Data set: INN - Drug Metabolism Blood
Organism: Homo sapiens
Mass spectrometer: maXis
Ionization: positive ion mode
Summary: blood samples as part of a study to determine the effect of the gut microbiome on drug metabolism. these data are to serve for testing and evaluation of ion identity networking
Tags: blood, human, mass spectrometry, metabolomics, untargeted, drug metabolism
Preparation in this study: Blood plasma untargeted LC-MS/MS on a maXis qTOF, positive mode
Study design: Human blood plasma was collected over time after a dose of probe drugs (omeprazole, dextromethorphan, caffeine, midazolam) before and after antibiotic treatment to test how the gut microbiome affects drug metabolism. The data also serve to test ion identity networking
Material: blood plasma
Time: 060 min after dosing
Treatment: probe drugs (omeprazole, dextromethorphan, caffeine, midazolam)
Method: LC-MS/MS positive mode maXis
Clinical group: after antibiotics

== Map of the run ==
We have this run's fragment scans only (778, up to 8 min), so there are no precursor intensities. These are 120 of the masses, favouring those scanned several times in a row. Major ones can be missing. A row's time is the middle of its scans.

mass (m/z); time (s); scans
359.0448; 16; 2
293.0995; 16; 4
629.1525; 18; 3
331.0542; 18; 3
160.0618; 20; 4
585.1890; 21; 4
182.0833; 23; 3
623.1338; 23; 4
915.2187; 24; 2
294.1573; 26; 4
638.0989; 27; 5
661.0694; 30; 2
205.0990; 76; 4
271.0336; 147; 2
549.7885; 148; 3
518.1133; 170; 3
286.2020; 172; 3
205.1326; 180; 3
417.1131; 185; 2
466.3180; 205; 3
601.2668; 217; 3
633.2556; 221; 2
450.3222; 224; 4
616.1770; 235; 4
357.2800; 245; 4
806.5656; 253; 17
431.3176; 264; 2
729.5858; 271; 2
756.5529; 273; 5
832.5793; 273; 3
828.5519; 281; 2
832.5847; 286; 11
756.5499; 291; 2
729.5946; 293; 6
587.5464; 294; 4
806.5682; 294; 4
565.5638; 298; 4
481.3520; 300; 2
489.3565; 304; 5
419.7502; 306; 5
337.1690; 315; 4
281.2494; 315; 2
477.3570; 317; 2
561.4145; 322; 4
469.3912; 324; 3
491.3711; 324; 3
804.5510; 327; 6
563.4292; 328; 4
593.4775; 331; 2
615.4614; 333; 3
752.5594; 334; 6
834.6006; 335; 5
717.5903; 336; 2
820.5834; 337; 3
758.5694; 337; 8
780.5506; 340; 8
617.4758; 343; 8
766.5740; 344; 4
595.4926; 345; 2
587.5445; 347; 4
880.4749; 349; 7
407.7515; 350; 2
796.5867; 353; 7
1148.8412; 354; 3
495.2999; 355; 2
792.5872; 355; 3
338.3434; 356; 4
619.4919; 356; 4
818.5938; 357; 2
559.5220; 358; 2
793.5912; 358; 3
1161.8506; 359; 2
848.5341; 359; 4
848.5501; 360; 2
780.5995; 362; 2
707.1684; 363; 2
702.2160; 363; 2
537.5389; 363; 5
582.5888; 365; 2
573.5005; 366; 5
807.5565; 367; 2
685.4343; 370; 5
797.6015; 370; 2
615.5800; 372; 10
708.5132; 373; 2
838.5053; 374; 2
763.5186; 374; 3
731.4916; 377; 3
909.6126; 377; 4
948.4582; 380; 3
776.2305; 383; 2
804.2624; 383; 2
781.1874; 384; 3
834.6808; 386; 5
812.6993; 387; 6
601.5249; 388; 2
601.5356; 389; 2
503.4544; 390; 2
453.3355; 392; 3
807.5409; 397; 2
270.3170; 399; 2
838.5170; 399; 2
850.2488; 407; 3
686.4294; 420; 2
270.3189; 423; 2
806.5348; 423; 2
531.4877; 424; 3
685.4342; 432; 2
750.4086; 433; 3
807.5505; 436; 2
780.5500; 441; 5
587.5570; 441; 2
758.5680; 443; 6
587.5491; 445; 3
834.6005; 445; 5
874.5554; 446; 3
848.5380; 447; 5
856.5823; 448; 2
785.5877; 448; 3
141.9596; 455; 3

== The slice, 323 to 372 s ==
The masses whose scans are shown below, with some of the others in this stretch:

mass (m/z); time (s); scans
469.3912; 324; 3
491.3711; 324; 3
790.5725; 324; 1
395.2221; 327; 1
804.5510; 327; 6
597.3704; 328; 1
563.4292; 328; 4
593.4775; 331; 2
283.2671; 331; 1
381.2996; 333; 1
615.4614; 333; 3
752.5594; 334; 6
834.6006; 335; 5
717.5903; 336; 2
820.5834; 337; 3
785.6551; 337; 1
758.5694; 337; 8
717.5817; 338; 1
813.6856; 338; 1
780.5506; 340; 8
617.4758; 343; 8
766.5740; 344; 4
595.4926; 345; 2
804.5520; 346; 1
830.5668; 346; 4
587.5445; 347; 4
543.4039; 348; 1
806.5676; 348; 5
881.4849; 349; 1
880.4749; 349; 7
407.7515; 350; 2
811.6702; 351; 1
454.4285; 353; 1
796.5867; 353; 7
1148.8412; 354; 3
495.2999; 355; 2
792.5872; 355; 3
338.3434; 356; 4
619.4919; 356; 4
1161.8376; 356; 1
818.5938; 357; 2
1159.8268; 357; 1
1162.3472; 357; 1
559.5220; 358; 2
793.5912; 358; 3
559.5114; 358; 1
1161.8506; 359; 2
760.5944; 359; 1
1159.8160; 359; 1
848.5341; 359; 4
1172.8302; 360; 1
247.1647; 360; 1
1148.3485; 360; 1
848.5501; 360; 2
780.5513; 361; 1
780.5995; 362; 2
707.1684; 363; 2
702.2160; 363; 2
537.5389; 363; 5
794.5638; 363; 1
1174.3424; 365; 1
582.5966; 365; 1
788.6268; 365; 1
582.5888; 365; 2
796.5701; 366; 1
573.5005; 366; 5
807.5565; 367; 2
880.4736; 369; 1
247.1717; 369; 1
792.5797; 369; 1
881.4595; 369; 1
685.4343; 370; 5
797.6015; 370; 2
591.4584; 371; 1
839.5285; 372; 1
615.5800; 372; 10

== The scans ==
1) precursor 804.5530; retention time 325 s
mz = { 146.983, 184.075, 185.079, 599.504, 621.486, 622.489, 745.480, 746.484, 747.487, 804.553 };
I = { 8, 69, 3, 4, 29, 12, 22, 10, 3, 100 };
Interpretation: Composition C44H80NNaO8P+; not identified further. Estimated probability 0.98. Class: Glycerophospholipids.
Peak formulas, by exact mass:
  m/z 745.480 C41H71NaO8P+ (loss of C3H9N)
  m/z 804.553 C44H80NNaO8P+ precursor

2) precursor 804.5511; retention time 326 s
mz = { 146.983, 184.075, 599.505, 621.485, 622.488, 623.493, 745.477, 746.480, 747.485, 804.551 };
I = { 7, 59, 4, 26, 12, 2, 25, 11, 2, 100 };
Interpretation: Composition C44H80NNaO8P+; not identified further. Estimated probability 0.98. Class: Glycerophospholipids.
Peak formulas, by exact mass:
  m/z 745.477 C41H71NaO8P+ (loss of C3H9N)
  m/z 804.551 C44H80NNaO8P+ precursor

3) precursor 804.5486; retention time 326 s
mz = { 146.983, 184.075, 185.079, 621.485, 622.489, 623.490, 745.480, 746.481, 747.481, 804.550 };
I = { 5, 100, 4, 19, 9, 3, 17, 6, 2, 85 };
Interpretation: Composition C44H80NNaO8P+; not identified further. Estimated probability 0.98. Class: Glycerophospholipids.
Peak formulas, by exact mass:
  m/z 745.480 C41H71NaO8P+ (loss of C3H9N)
  m/z 804.550 C44H80NNaO8P+ precursor

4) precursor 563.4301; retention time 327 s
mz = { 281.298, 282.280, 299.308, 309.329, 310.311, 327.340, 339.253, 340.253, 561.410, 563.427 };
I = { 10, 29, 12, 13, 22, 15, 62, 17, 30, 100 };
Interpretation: Best ion formula, uncertain: C32H60NaO6+. This scan alone may not settle the call.

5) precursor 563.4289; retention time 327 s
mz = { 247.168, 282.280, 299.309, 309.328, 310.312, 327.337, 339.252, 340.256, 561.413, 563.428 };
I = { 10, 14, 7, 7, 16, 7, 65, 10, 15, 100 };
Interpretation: Best ion formula, uncertain: C32H60NaO6+. This scan alone may not settle the call.

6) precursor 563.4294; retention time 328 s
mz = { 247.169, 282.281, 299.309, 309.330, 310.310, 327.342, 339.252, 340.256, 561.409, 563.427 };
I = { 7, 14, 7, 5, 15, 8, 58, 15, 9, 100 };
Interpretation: Best ion formula, uncertain: C32H60NaO6+. This scan alone may not settle the call.

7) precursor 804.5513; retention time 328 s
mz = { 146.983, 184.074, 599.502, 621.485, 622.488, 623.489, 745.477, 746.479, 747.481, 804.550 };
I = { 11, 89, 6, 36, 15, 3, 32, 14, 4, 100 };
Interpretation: Composition C44H80NNaO8P+; not identified further. Estimated probability 0.98. Class: Glycerophospholipids.
Peak formulas, by exact mass:
  m/z 745.477 C41H71NaO8P+ (loss of C3H9N)
  m/z 804.550 C44H80NNaO8P+ precursor

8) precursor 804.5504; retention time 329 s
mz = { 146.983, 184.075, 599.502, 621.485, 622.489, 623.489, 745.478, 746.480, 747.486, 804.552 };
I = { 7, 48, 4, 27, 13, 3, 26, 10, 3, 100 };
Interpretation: Composition C44H80NNaO8P+; not identified further. Estimated probability 0.98. Class: Glycerophospholipids.
Peak formulas, by exact mass:
  m/z 745.478 C41H71NaO8P+ (loss of C3H9N)
  m/z 804.552 C44H80NNaO8P+ precursor

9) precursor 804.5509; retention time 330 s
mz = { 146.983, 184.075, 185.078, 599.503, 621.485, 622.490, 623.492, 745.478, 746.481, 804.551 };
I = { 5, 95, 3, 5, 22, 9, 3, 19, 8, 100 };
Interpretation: Composition C44H80NNaO8P+; not identified further. Estimated probability 0.98. Class: Glycerophospholipids.
Peak formulas, by exact mass:
  m/z 745.478 C41H71NaO8P+ (loss of C3H9N)
  m/z 804.551 C44H80NNaO8P+ precursor

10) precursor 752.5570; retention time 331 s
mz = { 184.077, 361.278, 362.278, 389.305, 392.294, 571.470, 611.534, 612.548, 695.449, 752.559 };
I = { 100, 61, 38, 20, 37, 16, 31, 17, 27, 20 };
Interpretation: Best ion formula, uncertain: C43H79NO7P+. Estimated probability 0.87.
Peak formulas, by exact mass:
  m/z 184.077 C12H10NO+
  m/z 362.278 C19H41NO3P+
  m/z 389.305 C25H41O3+
  m/z 612.548 C37H75NO3P+ (loss of C6H4O4)
  m/z 752.559 C43H79NO7P+ precursor

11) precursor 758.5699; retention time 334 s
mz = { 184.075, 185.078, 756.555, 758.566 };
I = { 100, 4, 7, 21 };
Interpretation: [M+H]+ of PC 34:2, C42H80NO8P (rule-based lipid annotation).

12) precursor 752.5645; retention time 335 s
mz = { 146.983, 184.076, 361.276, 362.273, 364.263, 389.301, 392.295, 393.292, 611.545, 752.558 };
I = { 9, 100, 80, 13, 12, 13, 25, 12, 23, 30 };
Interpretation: Composition C43H79NO7P+; not identified further. Estimated probability 0.99. Class: Glycerophospholipids.
Peak formulas, by exact mass:
  m/z 146.983 C4H4O4P+
  m/z 184.076 C12H10NO+
  m/z 361.276 C23H37O3+
  m/z 611.545 C41H71O3+ (loss of C2H8NO4P)
  m/z 752.558 C43H79NO7P+ precursor

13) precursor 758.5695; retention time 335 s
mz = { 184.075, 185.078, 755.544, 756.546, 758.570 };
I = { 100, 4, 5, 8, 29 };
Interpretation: Lipid: PC 34:2 (C42H80NO8P, [M+H]+).

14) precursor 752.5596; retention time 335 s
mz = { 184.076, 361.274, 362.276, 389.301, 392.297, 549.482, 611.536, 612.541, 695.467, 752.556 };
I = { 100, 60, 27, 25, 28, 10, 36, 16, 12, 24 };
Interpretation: Composition C43H79NO7P+; not identified further. Estimated probability 0.91.
Peak formulas, by exact mass:
  m/z 184.076 C12H10NO+
  m/z 361.274 C23H37O3+
  m/z 611.536 C41H71O3+ (loss of C2H8NO4P)
  m/z 752.556 C43H79NO7P+ precursor

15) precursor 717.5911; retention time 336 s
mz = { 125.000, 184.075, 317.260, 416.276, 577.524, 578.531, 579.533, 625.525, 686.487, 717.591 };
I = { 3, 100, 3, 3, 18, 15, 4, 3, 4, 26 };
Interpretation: sphingomyelin; SM 35:1;O2; C40H81N2O6P; [M+H]+.
Peak formulas, by exact mass:
  m/z 578.531 C33H73NO4P+ (loss of C7H9NO2)
  m/z 717.591 C40H82N2O6P+ precursor

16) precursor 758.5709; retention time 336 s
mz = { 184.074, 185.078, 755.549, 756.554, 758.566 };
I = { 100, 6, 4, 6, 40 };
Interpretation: PC 34:2, C42H80NO8P, [M+H]+; phosphatidylcholine by its class-specific fragments.

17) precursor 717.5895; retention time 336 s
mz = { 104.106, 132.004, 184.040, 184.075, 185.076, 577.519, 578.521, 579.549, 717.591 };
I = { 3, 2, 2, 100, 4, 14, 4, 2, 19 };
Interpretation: SM 35:1;O2, C40H81N2O6P, [M+H]+; sphingomyelin by its class-specific fragments. Only the total of carbons and double bonds is known.

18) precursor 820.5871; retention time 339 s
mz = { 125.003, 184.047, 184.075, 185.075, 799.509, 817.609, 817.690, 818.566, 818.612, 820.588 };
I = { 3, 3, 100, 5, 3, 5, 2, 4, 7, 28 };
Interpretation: Composition C47H83NO8P+; not identified further. Estimated probability 0.98. Class: Glycerophospholipids.

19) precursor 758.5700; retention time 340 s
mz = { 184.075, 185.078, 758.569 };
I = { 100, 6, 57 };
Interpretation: Likely formula C42H80NO8P ([M+H]+, ion C42H81NO8P+). Estimated probability 0.93.

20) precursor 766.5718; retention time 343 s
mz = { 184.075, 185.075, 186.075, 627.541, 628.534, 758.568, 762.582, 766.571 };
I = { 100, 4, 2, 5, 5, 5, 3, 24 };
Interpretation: ether phosphatidylcholine; PC O-36:5; C44H80NO7P; [M+H]+.

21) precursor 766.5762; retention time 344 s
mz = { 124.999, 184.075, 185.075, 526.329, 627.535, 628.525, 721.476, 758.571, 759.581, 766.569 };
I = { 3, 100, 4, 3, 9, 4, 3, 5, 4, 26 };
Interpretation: Lipid: PC O-36:5 (C44H80NO7P, [M+H]+).
Peak formulas, by exact mass:
  m/z 627.535 C41H71O4+ (loss of C3H10NO3P)
  m/z 766.569 C44H81NO7P+ precursor

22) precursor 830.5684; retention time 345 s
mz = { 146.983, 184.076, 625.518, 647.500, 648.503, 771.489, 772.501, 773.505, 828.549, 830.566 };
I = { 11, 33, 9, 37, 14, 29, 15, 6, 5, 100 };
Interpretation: Composition C46H82NNaO8P+; not identified further. Estimated probability 0.94. Class: Glycerophospholipids.
Peak formulas, by exact mass:
  m/z 184.076 C12H10NO+
  m/z 771.489 C43H73NaO8P+ (loss of C3H9N)
  m/z 830.566 C46H82NNaO8P+ precursor

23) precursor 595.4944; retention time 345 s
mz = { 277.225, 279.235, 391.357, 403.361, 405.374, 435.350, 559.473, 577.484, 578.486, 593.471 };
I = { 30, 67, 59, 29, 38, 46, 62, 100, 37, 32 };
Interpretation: Best ion formula, uncertain: C36H67O6+. Estimated probability 0.76.
Peak formulas, by exact mass:
  m/z 279.235 C18H31O2+
  m/z 391.357 C26H47O2+
  m/z 403.361 C27H47O2+ (loss of C9H20O4)
  m/z 405.374 C27H49O2+ (loss of C9H18O4)
  m/z 435.350 C27H47O4+ (loss of C9H20O2)
  m/z 559.473 C36H63O4+ (loss of 2 H2O)
  m/z 577.484 C36H65O5+ (loss of H2O)

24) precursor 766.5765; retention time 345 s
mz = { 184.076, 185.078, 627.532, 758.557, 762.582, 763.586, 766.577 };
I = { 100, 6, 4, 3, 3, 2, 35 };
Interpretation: Level 3: PC O-36:5 | C44H80NO7P | [M+H]+.

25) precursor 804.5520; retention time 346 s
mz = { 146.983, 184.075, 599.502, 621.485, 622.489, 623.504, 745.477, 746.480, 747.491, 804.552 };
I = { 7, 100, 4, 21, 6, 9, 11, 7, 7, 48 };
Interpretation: Lipid PC 38:7 (C46H78NO8P, [M+H]+); chains and positions are not fixed. Estimated probability 0.94.
Peak formulas, by exact mass:
  m/z 146.983 C4H4O4P+
  m/z 745.477 C43H70O8P+ (loss of C3H9N)
  m/z 746.480 C42H69NO8P+ (loss of C4H10)
  m/z 747.491 C43H72O8P+ (loss of C3H7N)
  m/z 804.552 C46H79NO8P+ precursor

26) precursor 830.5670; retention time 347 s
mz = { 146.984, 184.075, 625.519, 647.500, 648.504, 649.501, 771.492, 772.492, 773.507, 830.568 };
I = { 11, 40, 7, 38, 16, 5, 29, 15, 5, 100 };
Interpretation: Composition C46H82NNaO8P+; not identified further. Estimated probability 0.94. Class: Glycerophospholipids.
Peak formulas, by exact mass:
  m/z 771.492 C43H73NaO8P+ (loss of C3H9N)
  m/z 772.492 C42H72NNaO8P+ (loss of C4H10)
  m/z 773.507 C43H75NaO8P+ (loss of C3H7N)
  m/z 830.568 C46H82NNaO8P+ precursor

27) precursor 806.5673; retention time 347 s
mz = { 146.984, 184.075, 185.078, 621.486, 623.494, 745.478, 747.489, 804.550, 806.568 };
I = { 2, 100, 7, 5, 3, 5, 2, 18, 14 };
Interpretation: Likely formula C46H80NO8P ([M+H]+, ion C46H81NO8P+). Estimated probability 0.94. Class: Glycerophospholipids.

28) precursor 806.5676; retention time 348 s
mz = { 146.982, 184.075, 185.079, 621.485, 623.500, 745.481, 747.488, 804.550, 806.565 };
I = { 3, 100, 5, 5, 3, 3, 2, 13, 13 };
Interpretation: Likely formula C46H80NO8P ([M+H]+, ion C46H81NO8P+). Estimated probability 0.94. Class: Glycerophospholipids.

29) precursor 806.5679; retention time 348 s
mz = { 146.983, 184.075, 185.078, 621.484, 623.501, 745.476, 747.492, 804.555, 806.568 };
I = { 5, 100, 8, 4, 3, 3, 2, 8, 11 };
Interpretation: Likely formula C46H80NO8P ([M+H]+, ion C46H81NO8P+). Estimated probability 0.94. Class: Glycerophospholipids.
Peak formulas, by exact mass:
  m/z 146.983 C4H4O4P+
  m/z 806.568 C46H81NO8P+ precursor

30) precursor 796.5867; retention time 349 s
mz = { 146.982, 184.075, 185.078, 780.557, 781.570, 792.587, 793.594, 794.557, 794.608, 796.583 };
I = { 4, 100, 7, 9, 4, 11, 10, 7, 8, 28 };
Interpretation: Best ion formula, uncertain: C45H83NO8P+.
Peak formulas, by exact mass:
  m/z 780.557 C44H79NO8P+ (loss of CH4)
  m/z 796.583 C45H83NO8P+ precursor

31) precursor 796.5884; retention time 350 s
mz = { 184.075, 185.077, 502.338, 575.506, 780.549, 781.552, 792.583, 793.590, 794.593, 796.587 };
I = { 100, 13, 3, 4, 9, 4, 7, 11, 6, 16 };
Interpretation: Composition C45H83NO8P+; not identified further. Estimated probability 0.99. Class: Glycerophospholipids.
Peak formulas, by exact mass:
  m/z 780.549 C44H79NO8P+ (loss of CH4)
  m/z 796.587 C45H83NO8P+ precursor

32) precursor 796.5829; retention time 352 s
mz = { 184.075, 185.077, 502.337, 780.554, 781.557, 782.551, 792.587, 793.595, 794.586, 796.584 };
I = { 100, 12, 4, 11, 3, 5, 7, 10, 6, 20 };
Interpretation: Composition C45H83NO8P+; not identified further. Estimated probability 0.99. Class: Glycerophospholipids.
Peak formulas, by exact mass:
  m/z 780.554 C44H79NO8P+ (loss of CH4)
  m/z 796.584 C45H83NO8P+ precursor

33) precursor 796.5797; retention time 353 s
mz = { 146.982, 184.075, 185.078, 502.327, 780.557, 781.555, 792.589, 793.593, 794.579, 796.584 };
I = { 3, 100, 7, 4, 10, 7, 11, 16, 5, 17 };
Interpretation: Best ion formula, uncertain: C45H83NO8P+.
Peak formulas, by exact mass:
  m/z 502.327 C26H49NO6P+
  m/z 780.557 C44H79NO8P+ (loss of CH4)

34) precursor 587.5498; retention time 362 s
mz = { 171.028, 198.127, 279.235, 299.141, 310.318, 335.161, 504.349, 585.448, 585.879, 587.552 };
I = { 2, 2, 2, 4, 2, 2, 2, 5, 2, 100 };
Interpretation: Best ion formula, uncertain: C36H72N2NaO2+. Another ion of the same compound would help confirm this.

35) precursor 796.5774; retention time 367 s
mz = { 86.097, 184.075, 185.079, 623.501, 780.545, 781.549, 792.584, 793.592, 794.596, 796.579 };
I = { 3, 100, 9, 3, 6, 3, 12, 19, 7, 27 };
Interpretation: Best ion formula, uncertain: C45H83NO8P+.
Peak formulas, by exact mass:
  m/z 780.545 C44H79NO8P+ (loss of CH4)
  m/z 796.579 C45H83NO8P+ precursor

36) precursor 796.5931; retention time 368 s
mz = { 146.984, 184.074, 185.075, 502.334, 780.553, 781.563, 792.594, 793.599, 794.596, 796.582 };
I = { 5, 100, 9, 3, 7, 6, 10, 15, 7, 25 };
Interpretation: Best ion formula, uncertain: C45H83NO8P+.
Peak formulas, by exact mass:
  m/z 146.984 C4H4O4P+
  m/z 780.553 C44H79NO8P+ (loss of CH4)
  m/z 796.582 C45H83NO8P+ precursor

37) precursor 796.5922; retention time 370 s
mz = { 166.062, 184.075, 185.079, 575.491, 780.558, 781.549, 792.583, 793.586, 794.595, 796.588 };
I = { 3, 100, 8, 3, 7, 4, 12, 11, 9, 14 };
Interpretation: Best ion formula, uncertain: C45H83NO8P+.
Peak formulas, by exact mass:
  m/z 780.558 C44H79NO8P+ (loss of CH4)
  m/z 796.588 C45H83NO8P+ precursor

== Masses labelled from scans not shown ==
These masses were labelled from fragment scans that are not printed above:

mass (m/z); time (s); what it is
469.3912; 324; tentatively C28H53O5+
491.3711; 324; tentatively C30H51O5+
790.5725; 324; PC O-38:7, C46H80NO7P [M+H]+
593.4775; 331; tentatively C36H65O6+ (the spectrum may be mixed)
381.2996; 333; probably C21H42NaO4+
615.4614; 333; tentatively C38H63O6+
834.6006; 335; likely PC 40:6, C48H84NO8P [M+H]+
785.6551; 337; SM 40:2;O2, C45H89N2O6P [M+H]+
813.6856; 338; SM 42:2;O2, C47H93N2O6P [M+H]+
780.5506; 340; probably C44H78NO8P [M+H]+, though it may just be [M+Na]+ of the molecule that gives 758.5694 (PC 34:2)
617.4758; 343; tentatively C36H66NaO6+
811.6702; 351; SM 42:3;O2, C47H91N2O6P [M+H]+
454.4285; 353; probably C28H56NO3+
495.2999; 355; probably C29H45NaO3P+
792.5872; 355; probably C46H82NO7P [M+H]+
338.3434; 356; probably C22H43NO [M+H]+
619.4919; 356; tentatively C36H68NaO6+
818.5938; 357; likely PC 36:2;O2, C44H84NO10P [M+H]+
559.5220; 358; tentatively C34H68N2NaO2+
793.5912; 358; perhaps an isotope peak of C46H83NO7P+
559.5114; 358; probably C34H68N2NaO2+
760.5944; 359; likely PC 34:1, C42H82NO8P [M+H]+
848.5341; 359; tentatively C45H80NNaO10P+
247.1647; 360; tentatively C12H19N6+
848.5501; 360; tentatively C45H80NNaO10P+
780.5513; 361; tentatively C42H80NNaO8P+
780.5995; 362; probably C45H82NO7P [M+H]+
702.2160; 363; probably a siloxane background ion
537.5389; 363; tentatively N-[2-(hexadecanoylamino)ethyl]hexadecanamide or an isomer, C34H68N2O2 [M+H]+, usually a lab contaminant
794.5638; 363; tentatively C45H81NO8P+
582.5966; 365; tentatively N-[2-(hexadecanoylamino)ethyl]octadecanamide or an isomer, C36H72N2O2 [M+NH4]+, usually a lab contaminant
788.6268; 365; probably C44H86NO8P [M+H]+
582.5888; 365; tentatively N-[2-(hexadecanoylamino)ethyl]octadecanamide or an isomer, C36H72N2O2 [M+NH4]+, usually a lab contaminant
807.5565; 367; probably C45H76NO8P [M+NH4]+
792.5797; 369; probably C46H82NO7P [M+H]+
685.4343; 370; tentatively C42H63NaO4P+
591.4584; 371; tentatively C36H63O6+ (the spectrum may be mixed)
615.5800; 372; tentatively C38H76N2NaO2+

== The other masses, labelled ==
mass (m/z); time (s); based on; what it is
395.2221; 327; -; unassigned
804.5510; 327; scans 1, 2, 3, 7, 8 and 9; C44H80NNaO8P+
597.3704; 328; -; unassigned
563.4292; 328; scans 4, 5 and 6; tentatively C32H60NaO6+
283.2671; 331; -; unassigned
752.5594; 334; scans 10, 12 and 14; tentatively C43H79NO7P+
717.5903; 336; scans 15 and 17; SM 35:1;O2, C40H81N2O6P [M+H]+
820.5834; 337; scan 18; C47H83NO8P+
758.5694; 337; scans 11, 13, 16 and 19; PC 34:2, C42H80NO8P [M+H]+
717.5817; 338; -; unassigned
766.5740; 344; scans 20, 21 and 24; PC O-36:5, C44H80NO7P [M+H]+
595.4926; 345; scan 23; tentatively C36H67O6+
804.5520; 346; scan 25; PC 38:7, C46H78NO8P [M+H]+
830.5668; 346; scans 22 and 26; C46H82NNaO8P+
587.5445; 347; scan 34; tentatively C36H72N2NaO2+
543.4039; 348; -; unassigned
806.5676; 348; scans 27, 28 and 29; probably C46H80NO8P [M+H]+
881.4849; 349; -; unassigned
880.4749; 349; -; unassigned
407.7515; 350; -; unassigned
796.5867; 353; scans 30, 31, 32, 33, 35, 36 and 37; tentatively C45H83NO8P+
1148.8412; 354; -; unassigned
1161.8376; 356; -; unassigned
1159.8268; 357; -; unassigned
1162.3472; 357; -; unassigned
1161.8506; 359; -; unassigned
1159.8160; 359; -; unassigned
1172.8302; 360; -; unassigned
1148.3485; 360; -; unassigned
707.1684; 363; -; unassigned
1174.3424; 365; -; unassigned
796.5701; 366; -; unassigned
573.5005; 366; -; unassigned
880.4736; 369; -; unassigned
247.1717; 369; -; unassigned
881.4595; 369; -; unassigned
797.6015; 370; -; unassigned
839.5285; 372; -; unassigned